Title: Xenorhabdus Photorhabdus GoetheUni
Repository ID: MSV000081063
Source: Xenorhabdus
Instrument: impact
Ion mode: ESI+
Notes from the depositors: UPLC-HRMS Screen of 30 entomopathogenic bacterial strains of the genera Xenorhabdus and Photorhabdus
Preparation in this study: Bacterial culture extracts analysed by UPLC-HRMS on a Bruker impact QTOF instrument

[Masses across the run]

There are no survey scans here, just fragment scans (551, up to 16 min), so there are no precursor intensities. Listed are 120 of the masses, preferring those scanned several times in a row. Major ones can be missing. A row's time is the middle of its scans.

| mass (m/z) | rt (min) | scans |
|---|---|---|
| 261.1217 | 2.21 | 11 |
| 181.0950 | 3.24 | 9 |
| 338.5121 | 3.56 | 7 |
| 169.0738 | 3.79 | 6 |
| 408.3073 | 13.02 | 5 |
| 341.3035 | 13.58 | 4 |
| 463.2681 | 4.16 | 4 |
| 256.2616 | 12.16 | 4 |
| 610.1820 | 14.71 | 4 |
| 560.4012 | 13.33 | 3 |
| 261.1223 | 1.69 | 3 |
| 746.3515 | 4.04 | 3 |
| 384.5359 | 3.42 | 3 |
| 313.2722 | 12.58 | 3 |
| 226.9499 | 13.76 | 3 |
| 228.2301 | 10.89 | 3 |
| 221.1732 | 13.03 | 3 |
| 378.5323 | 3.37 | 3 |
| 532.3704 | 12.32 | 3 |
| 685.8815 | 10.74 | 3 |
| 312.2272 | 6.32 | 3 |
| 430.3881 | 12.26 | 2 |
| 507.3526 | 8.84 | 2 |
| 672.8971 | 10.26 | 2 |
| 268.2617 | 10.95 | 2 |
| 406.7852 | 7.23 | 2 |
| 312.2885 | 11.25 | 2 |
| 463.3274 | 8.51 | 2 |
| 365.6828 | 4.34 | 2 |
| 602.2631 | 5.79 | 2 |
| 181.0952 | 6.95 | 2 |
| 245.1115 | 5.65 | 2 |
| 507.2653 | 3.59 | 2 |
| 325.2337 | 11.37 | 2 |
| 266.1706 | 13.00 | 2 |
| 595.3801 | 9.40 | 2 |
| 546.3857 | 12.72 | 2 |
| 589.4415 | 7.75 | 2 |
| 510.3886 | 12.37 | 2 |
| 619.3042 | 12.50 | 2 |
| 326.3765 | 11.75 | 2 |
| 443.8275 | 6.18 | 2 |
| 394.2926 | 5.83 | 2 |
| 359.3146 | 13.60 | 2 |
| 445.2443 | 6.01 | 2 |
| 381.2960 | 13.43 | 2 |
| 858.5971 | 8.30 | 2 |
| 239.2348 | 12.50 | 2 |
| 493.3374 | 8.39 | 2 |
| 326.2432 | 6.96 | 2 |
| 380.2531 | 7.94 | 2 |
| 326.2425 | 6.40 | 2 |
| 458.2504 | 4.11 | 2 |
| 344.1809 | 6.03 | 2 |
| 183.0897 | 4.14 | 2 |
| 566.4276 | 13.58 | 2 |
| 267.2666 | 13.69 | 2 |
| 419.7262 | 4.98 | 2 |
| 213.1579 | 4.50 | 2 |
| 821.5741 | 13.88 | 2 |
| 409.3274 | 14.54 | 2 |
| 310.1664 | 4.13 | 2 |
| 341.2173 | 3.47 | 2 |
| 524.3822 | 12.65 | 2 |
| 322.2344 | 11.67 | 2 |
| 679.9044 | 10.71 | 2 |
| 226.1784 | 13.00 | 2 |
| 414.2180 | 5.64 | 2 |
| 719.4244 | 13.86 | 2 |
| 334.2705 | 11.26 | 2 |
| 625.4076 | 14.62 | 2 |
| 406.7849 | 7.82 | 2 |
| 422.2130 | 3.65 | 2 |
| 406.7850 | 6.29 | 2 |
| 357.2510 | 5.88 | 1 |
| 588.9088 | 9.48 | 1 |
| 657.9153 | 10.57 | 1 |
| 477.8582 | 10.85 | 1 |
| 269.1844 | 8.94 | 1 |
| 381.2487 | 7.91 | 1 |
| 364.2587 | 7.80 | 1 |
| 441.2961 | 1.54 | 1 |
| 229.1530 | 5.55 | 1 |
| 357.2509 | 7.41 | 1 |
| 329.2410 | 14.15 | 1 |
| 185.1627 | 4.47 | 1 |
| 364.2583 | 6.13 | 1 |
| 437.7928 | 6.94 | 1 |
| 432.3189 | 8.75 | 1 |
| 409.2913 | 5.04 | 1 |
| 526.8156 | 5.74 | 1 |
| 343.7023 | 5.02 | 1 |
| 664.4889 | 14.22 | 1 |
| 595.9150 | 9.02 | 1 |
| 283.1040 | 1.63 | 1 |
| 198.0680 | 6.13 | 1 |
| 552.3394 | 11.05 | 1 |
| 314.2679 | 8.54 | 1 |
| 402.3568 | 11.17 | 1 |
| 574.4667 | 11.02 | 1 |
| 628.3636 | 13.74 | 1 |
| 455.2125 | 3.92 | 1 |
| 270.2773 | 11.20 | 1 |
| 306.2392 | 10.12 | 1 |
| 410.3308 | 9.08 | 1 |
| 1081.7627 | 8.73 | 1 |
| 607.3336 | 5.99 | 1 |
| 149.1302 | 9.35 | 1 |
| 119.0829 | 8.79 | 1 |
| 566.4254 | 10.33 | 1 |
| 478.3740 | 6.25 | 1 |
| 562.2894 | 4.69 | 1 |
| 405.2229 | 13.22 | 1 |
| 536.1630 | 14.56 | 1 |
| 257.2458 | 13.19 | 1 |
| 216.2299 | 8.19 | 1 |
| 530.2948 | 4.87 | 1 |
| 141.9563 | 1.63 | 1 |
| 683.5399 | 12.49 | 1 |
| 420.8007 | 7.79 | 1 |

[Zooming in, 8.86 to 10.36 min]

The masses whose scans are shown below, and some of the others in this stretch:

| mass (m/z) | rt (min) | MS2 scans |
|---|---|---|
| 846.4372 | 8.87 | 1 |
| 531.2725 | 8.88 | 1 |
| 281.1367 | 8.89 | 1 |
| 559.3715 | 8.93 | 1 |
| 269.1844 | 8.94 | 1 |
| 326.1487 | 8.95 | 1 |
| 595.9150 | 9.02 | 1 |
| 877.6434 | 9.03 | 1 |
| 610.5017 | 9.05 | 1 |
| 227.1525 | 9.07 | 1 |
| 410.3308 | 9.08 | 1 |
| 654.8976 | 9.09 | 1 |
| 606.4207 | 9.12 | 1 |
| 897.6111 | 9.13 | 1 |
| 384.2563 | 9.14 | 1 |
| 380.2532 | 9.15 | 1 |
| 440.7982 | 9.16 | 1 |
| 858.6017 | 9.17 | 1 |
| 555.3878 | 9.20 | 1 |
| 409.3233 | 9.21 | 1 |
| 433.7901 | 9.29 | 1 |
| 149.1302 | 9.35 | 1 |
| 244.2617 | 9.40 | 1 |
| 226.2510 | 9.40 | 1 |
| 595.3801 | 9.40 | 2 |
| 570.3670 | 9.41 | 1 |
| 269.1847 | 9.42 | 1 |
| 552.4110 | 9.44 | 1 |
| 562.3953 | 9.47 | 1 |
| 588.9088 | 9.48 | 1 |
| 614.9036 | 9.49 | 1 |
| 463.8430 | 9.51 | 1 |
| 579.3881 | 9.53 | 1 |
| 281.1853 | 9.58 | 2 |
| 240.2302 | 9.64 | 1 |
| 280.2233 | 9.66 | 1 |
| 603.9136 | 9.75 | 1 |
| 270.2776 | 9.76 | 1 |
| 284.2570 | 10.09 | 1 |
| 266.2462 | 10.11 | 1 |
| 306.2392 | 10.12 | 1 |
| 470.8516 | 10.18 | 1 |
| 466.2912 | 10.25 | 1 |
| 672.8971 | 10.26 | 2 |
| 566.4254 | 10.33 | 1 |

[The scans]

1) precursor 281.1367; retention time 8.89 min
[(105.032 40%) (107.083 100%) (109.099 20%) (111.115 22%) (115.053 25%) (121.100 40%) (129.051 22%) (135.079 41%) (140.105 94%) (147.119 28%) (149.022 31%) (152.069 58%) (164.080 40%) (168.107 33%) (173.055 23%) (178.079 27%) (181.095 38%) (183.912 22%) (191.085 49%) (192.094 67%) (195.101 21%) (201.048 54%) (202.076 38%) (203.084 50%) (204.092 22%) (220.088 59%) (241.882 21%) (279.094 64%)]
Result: Tentative composition C15H21O5+. A better scan would help confirm this. Some main peaks are unassigned, so the spectrum may be mixed.

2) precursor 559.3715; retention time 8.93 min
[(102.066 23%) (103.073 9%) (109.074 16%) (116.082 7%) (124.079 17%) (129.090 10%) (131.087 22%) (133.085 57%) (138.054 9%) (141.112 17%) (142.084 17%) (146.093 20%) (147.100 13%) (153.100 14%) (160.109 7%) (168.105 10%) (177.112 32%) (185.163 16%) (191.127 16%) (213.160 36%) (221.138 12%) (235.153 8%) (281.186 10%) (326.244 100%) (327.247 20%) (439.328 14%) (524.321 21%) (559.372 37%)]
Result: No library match. Ranked ion formulas (unconfirmed): C32H51N2O6+, score 0.11.

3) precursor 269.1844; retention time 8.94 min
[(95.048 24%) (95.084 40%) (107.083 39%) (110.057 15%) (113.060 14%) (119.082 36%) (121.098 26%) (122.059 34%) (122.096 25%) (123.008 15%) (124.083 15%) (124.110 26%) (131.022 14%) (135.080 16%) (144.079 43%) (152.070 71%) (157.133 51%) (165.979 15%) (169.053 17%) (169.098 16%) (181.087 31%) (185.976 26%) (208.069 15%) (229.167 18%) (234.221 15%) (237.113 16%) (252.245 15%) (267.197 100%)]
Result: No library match. No confident formula. By mass alone: 122.096 C8H12N+, 113.060 C6H9O2+.

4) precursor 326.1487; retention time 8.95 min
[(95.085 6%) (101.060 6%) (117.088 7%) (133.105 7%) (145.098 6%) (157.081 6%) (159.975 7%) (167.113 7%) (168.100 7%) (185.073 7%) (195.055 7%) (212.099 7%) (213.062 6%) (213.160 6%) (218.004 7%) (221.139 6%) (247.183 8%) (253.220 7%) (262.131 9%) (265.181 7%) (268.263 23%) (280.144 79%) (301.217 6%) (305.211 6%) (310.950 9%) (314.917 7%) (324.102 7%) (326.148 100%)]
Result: C18H20N3O3+; most likely C18H19N3O3 as [M+H]+. No structure assigned. A better scan would help confirm this.
Fragment ions:
  95.085 C7H11+
  101.060 C5H9O2+
  168.100 C9H14NO2+ (loss of C9H6N2O)
  195.055 C12H7N2O+ (loss of C6H13NO2)
  212.099 C9H14N3O3+ (loss of C9H6)
  213.062 C12H9N2O2+ (loss of C6H11NO)
  262.131 C17H16N3+ (loss of CH2O2 + H2O)
  280.144 C17H18N3O+ (loss of CH2O2)
  326.148 C18H20N3O3+ (precursor)
Ranked candidates for C18H19N3O3 [M+H]+:
  CCC(C)C(NC(=O)c1cc2c(cn1)[nH]c1ccccc12)C(=O)O, p=10%
  CCC(C)C(NC(=O)c1nccc2c1[nH]c1ccccc12)C(=O)O (in silico), p=9%
  CC(C)CC(NC(=O)c1cc2c(cn1)[nH]c1ccccc12)C(=O)O, p=4%
  other, p=77%

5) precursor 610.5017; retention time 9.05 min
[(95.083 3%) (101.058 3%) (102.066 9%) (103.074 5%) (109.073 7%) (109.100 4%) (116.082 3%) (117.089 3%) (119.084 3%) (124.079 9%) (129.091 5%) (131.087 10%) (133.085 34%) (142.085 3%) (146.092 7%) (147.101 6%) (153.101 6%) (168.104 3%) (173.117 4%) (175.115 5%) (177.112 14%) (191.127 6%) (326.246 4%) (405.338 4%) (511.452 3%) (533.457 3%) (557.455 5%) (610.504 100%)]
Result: Tentative composition C36H68NO6+.
Fragment ions:
  95.083 C7H11+
  101.058 C5H9O2+
  103.074 C5H11O2+
  109.100 C8H13+
  117.089 C6H13O2+
  119.084 C9H11+
  129.091 C7H13O2+
  147.101 C7H15O3+
  191.127 C9H19O4+
  326.246 C22H32NO+
  533.457 C34H61O4+ (loss of C2H7NO2)
  557.455 C36H61O4+ (loss of 2 H2O + NH3)
  610.504 C36H68NO6+ (precursor)

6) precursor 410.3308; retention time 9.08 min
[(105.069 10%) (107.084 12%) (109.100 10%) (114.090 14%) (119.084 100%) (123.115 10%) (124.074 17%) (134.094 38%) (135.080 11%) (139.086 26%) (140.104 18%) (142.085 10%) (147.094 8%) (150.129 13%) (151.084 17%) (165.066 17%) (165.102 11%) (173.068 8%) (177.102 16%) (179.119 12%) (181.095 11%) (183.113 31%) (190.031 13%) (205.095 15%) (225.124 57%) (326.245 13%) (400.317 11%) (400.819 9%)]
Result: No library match. No confident formula. By mass alone: 105.069 C8H9+.

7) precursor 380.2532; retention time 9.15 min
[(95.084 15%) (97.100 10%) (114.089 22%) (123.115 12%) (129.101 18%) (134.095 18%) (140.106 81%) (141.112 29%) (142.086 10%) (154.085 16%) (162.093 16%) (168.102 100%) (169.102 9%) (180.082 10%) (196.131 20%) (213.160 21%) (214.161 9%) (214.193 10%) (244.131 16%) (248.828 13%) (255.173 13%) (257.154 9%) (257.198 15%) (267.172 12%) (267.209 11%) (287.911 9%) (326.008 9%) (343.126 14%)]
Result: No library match. Ranked ion formulas (unconfirmed): C20H34N3O4+, score 0.24. By mass alone: 97.100 C7H13+.

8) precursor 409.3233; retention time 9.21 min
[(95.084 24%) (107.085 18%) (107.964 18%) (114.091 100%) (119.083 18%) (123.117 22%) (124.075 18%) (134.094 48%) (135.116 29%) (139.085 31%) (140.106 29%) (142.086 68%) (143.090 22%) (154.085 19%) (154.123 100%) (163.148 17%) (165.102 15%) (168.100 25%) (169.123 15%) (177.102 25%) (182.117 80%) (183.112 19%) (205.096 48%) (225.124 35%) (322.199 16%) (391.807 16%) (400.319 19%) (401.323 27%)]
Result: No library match. No confident formula. By mass alone: 163.148 C12H19+, 154.123 C9H16NO+, 123.117 C9H15+, 107.085 C8H11+.

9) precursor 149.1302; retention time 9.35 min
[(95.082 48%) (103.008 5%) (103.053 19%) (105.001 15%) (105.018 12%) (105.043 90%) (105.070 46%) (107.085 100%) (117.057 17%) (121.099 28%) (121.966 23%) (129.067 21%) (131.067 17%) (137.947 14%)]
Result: Tentative composition C11H17+. Another ion of the same compound would help confirm this. Some main peaks are unassigned, so the spectrum may be mixed.

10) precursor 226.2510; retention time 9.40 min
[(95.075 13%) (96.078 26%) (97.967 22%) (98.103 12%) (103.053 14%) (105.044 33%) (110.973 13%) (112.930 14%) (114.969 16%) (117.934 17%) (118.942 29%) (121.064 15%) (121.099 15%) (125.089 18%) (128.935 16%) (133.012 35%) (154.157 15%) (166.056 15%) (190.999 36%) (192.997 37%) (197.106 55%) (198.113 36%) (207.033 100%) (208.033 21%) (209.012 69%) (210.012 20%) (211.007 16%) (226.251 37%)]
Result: Tentative composition C15H32N+. A better scan would help confirm this. Some main peaks are unassigned, so the spectrum may be mixed.

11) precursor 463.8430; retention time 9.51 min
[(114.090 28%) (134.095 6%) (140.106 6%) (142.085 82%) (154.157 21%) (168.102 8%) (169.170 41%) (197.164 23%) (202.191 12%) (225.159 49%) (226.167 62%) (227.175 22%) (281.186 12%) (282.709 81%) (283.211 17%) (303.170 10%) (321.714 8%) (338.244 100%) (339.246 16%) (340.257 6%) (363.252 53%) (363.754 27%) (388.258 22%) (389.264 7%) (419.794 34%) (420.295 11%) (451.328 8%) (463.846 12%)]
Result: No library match. No confident formula. By mass alone: 169.170 C10H21N2+, 154.157 C10H20N+.

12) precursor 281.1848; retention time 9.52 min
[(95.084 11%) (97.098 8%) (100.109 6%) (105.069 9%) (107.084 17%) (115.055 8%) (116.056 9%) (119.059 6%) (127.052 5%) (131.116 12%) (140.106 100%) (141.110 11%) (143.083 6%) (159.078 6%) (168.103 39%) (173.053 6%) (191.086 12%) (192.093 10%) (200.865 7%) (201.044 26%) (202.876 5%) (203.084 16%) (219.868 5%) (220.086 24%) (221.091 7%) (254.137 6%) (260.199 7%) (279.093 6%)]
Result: Tentative composition C15H25N2O3+.
Fragment ions:
  95.084 C7H11+ (loss of C8H14N2O3)
  100.109 C6H14N+ (loss of C9H11NO3)
  105.069 C8H9+ (loss of C7H16N2O3)
  107.084 C8H11+ (loss of C7H14N2O3)
  115.055 C9H7+
  119.059 C7H7N2+ (loss of C8H18O3)
  127.052 C10H7+
  131.116 C6H15N2O+ (loss of C9H10O2)
  140.106 C8H14NO+ (loss of C7H11NO2)
  143.083 C11H11+
Ranked candidates for C15H24N2O3 [M+H]+:
  Cc1c(C(C)C)c(=O)on1C(=O)N1CCCCCCC1, p=14%
  other, p=86%

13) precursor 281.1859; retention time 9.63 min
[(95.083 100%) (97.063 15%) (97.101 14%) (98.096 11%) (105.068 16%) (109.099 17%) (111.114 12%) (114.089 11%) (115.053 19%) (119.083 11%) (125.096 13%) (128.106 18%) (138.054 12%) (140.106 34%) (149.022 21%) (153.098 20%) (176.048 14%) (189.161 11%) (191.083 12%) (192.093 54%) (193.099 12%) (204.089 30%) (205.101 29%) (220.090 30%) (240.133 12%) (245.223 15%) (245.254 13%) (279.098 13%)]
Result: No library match. Ranked ion formulas (unconfirmed): C15H25N2O3+, score 0.09. By mass alone: 111.114 C8H15+, 98.096 C6H12N+, 97.101 C7H13+.

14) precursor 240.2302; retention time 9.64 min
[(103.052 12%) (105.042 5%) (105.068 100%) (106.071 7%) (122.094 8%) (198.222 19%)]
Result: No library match. Ranked ion formulas (unconfirmed): C15H30NO+, score 0.73. Under C15H30NO+: fragment formulas: 122.094 C8H12N+, 105.068 C8H9+.

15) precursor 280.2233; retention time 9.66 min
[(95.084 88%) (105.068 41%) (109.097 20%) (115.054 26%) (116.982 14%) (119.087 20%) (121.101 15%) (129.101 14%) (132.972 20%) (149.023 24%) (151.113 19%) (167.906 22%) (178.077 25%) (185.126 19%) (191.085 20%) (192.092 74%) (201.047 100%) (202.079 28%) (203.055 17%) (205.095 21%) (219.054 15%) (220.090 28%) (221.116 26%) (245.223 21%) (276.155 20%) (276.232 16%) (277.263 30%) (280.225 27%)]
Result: The ion is C15H31NNaO2+. Another ion of the same compound would help confirm this. Some main peaks are unassigned, so the spectrum may be mixed.

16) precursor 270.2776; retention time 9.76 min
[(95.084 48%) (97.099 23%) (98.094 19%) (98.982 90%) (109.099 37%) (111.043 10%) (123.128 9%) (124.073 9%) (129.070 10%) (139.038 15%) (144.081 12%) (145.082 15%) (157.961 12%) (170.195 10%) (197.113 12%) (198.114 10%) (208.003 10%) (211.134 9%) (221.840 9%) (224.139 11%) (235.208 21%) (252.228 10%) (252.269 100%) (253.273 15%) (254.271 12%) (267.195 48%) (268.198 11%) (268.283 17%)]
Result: Tentative composition C17H36NO+. Some main peaks are unassigned, so the spectrum may be mixed.

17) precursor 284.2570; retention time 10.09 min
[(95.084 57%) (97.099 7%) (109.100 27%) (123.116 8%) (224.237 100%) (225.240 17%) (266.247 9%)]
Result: Tentative composition C17H34NO2+. A better scan would help confirm this.
Fragment ions:
  95.084 C7H11+ (loss of C10H23NO2)
  97.099 C7H13+ (loss of C10H21NO2)
  109.100 C8H13+ (loss of C9H21NO2)
  123.116 C9H15+ (loss of C8H19NO2)
  224.237 C15H30N+ (loss of C2H4O2)
  266.247 C17H32NO+ (loss of H2O)

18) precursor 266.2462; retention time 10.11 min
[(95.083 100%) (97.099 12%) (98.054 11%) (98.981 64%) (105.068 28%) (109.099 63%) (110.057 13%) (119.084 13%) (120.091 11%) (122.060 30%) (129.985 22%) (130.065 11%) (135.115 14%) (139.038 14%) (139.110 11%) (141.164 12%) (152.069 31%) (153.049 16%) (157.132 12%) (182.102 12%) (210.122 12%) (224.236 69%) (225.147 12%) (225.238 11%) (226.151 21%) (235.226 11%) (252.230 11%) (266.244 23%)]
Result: The ion is C17H32NO+. A better scan would help confirm this.
Fragment ions:
  95.083 C7H11+ (loss of C10H21NO)
  97.099 C7H13+ (loss of C10H19NO)
  105.068 C8H9+
  109.099 C8H13+ (loss of C9H19NO)
  110.057 C6H8NO+ (loss of C11H24)
  119.084 C9H11+
  135.115 C10H15+ (loss of C7H17NO)
  139.110 C9H15O+ (loss of C8H17N)
  141.164 C10H21+ (loss of C7H11NO)
  224.236 C15H30N+ (loss of C2H2O)
  252.230 C16H30NO+ (loss of CH2)
  266.244 C17H32NO+ (precursor)

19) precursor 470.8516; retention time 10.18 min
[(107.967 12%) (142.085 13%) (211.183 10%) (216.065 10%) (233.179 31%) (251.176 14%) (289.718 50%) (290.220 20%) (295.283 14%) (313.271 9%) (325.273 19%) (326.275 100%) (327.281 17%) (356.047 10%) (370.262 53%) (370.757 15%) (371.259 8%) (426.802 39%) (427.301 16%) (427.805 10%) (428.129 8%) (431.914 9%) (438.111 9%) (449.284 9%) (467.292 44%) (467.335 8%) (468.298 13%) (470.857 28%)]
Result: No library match. No confident formula.

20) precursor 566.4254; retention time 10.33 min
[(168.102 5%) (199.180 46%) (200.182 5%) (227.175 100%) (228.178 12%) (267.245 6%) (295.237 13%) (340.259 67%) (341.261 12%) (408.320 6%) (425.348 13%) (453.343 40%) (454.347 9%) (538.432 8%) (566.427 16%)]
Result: C30H56N5O5+; most likely C30H55N5O5 as [M+H]+. No structure assigned. Class: Carboxylic acids and derivatives.
Fragment ions:
  199.180 C11H23N2O+
  340.259 C18H34N3O3+
  538.432 C29H56N5O4+ (loss of CO)
  566.427 C30H56N5O5+ (precursor)
Ranked candidates for C30H55N5O5 [M+H]+:
  CC(C)CC1NC(=O)C(CC(C)C)NC(=O)C(CC(C)C)NC(=O)C(CC(C)C)NC(=O)C(CC(C)C)NC1=O, p=19%
  Viscumamide, CCC(C)C1NC(=O)C(CC(C)C)NC(=O)C(C(C)CC)NC(=O)C(CC(C)C)NC(=O)C(CC(C)C)NC1=O, p=13%
  Clavatustide C, CCC(C)C1NC(=O)C(CC(C)C)NC(=O)C(CC(C)C)NC(=O)C(CC(C)C)NC(=O)C(C(C)CC)NC1=O, p=7%
  Cyclo-(L-Ile-Leu-Leu-Leu-Leu), CCC(C)C1NC(=O)C(CC(C)C)NC(=O)C(CC(C)C)NC(=O)C(CC(C)C)NC(=O)C(CC(C)C)NC1=O, p=7%
  other, p=54%

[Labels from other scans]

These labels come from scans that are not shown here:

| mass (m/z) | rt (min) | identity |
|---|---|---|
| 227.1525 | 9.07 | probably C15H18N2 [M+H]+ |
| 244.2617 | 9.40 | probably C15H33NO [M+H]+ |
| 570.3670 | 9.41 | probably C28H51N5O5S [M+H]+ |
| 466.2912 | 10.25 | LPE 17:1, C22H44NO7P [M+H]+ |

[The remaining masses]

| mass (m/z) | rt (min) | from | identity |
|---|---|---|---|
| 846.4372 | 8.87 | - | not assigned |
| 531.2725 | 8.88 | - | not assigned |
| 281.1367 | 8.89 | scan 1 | tentatively C15H21O5+ (the spectrum may be mixed) |
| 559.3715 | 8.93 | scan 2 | not assigned |
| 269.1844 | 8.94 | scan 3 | not assigned |
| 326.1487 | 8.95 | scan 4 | probably C18H19N3O3 [M+H]+ |
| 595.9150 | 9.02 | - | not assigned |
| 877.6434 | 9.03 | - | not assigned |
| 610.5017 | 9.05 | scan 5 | tentatively C36H68NO6+ |
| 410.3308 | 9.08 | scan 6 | not assigned |
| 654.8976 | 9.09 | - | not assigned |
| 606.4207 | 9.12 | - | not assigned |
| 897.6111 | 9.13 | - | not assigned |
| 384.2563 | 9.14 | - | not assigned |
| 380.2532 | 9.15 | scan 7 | not assigned |
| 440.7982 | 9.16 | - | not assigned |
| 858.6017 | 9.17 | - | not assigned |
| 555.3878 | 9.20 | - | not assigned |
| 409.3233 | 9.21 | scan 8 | not assigned |
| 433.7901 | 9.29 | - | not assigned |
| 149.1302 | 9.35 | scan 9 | tentatively C11H17+ (the spectrum may be mixed) |
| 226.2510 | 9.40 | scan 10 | tentatively C15H32N+ (the spectrum may be mixed) |
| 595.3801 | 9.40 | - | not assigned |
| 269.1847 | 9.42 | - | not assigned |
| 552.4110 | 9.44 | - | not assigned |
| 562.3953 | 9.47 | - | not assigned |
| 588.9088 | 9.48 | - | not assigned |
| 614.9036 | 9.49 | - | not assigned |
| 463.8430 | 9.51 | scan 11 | not assigned |
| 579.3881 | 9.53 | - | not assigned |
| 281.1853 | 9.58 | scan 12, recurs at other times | tentatively C15H25N2O3+ (perhaps background, or a peak's tail) |
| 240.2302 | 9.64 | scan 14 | not assigned |
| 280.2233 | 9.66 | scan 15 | probably C15H31NNaO2+ (the spectrum may be mixed) |
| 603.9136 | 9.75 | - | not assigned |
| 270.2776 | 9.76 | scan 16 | tentatively C17H36NO+ (the spectrum may be mixed) |
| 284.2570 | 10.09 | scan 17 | tentatively C17H34NO2+ |
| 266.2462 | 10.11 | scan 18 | probably C17H32NO+ |
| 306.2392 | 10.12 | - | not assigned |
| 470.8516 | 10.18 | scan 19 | not assigned |
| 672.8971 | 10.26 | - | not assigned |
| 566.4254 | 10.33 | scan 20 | probably C30H55N5O5 [M+H]+ |